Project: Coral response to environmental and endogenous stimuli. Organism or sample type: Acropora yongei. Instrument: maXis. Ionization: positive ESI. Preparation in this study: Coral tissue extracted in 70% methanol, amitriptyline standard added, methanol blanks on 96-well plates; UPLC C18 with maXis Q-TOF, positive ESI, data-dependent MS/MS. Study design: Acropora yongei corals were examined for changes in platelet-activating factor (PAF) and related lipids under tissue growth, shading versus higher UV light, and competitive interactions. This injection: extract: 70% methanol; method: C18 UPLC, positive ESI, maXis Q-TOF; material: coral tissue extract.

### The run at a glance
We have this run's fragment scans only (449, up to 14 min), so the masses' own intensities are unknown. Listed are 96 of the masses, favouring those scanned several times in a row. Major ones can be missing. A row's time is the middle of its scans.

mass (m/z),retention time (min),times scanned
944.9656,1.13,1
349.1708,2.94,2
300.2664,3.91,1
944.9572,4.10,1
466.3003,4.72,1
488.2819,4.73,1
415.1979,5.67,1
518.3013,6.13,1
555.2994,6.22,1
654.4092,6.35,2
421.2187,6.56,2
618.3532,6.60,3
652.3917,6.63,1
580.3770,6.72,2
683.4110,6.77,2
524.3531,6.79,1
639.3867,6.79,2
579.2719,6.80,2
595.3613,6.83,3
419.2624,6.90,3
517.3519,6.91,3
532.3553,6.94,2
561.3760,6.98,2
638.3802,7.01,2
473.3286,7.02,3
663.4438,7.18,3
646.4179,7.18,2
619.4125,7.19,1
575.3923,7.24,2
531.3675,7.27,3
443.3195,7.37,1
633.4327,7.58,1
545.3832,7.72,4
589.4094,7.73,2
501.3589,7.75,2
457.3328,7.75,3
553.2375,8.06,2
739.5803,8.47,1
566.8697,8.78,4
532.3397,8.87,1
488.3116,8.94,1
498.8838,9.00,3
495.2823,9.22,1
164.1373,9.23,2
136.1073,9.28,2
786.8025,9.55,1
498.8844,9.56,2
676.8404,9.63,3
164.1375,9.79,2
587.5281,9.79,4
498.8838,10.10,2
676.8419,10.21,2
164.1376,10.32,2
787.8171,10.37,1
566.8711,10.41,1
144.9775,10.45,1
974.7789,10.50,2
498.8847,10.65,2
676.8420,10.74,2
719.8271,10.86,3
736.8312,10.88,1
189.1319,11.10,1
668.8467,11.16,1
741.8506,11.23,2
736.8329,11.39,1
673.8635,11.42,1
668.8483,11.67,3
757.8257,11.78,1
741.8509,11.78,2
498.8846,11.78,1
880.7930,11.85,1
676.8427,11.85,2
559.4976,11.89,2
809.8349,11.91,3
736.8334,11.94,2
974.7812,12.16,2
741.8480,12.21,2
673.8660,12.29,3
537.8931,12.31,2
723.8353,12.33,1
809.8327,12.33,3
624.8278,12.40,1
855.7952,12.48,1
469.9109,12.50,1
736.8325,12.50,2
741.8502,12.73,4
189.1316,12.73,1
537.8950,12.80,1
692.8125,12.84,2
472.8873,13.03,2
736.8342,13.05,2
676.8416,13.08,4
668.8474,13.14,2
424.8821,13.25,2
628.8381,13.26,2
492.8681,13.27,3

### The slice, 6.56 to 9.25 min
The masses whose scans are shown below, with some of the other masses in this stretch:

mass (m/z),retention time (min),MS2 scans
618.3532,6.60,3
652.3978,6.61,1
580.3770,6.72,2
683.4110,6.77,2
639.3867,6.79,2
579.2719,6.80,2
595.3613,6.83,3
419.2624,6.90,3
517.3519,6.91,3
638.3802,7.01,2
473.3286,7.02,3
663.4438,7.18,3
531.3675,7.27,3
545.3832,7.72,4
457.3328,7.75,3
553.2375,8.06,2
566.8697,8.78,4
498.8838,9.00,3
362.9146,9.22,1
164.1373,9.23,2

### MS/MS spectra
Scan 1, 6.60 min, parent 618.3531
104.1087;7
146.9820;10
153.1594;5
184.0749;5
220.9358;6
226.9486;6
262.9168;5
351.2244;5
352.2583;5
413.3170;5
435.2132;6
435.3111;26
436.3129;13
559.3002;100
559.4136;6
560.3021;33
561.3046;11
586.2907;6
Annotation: A weak lead: LPC 24:6, C32H54NO7P, [M+Na]+. Another ion of the same compound would help confirm this.
Peak formulas, by exact mass:
146.9820: C2H5NaO4P+
104.1087: C5H14NO+

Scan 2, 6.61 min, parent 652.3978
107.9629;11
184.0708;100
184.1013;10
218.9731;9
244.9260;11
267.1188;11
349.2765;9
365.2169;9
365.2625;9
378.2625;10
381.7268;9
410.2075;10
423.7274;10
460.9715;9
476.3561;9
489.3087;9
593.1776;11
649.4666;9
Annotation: Ion formula probably C35H59NO8P+.
Peak formulas, by exact mass:
410.2075: C21H33NO5P+
378.2625: C22H36NO4+
267.1188: C21H15+

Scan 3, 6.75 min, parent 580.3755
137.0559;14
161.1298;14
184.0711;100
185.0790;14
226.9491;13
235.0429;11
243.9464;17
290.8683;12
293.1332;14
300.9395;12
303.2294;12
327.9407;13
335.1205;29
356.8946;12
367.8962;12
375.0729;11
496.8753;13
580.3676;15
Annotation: Ion formula probably C32H55NO6P+. This scan alone may not settle the call. Some main peaks are unassigned, so the spectrum may be mixed.

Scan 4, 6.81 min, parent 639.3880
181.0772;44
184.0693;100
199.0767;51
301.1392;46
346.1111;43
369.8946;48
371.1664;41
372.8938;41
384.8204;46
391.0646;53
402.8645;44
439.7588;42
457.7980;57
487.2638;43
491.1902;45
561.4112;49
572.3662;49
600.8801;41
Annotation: Ion formula probably C34H57NO8P+. The selected precursor is its M+1 isotope peak.

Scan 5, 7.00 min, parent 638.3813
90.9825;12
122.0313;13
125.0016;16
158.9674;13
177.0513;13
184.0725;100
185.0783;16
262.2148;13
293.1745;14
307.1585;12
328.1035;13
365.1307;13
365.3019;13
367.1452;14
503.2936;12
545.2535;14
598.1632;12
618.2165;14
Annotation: A weak lead: PC 26:6, C34H56NO8P, [M+H]+.
Peak formulas, by exact mass:
503.2936: C29H44O5P+
365.3019: C23H41O3+
293.1745: C17H25O4+
262.2148: C17H28NO+
184.0725: C5H15NO4P+

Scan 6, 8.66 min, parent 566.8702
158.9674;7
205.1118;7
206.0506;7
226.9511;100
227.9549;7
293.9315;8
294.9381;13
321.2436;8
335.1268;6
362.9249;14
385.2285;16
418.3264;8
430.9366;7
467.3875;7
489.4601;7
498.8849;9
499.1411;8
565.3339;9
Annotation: Reads as inorganic or metal-containing ion. This scan alone may not settle the call.

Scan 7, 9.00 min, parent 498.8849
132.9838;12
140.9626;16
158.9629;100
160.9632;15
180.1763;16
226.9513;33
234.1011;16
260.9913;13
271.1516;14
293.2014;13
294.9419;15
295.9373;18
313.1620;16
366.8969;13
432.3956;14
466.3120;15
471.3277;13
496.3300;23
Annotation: Reads as inorganic or metal-containing ion. This scan alone may not settle the call.

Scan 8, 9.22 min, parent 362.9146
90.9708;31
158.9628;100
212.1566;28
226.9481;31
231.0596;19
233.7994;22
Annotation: Reads as inorganic or metal-containing ion. This scan alone may not settle the call.

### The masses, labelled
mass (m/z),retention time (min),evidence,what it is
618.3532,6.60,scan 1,"tentatively LPC 24:6, C32H54NO7P [M+Na]+"
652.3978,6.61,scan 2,tentatively C35H59NO8P+
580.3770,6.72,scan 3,tentatively C32H55NO6P+ (the spectrum may be mixed)
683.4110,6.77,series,"likely a PEG-type polymer or detergent, in a series with steps of C2H4O"
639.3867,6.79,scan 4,"perhaps an isotope peak of C34H57NO8P+, in a PEG-type series, so probably a contaminant"
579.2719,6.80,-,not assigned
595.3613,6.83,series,"likely a PEG-type polymer or detergent, in a series with steps of C2H4O"
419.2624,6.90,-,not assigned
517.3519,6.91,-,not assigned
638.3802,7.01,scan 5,"tentatively PC 26:6, C34H56NO8P [M+H]+"
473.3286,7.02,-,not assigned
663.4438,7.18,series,"likely a PEG-type polymer or detergent, in a series with steps of C2H4O"
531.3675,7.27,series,"likely a PEG-type polymer or detergent, in a series with steps of C2H4O"
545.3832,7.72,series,"likely a PEG-type polymer or detergent, in a series with steps of C2H4O"
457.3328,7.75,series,"likely a PEG-type polymer or detergent, in a series with steps of C2H4O"
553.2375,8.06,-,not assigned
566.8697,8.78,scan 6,probably an inorganic or metal-containing ion
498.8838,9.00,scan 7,probably an inorganic or metal-containing ion
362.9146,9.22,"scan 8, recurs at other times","probably an inorganic or metal-containing ion (perhaps background, or a peak's tail)"
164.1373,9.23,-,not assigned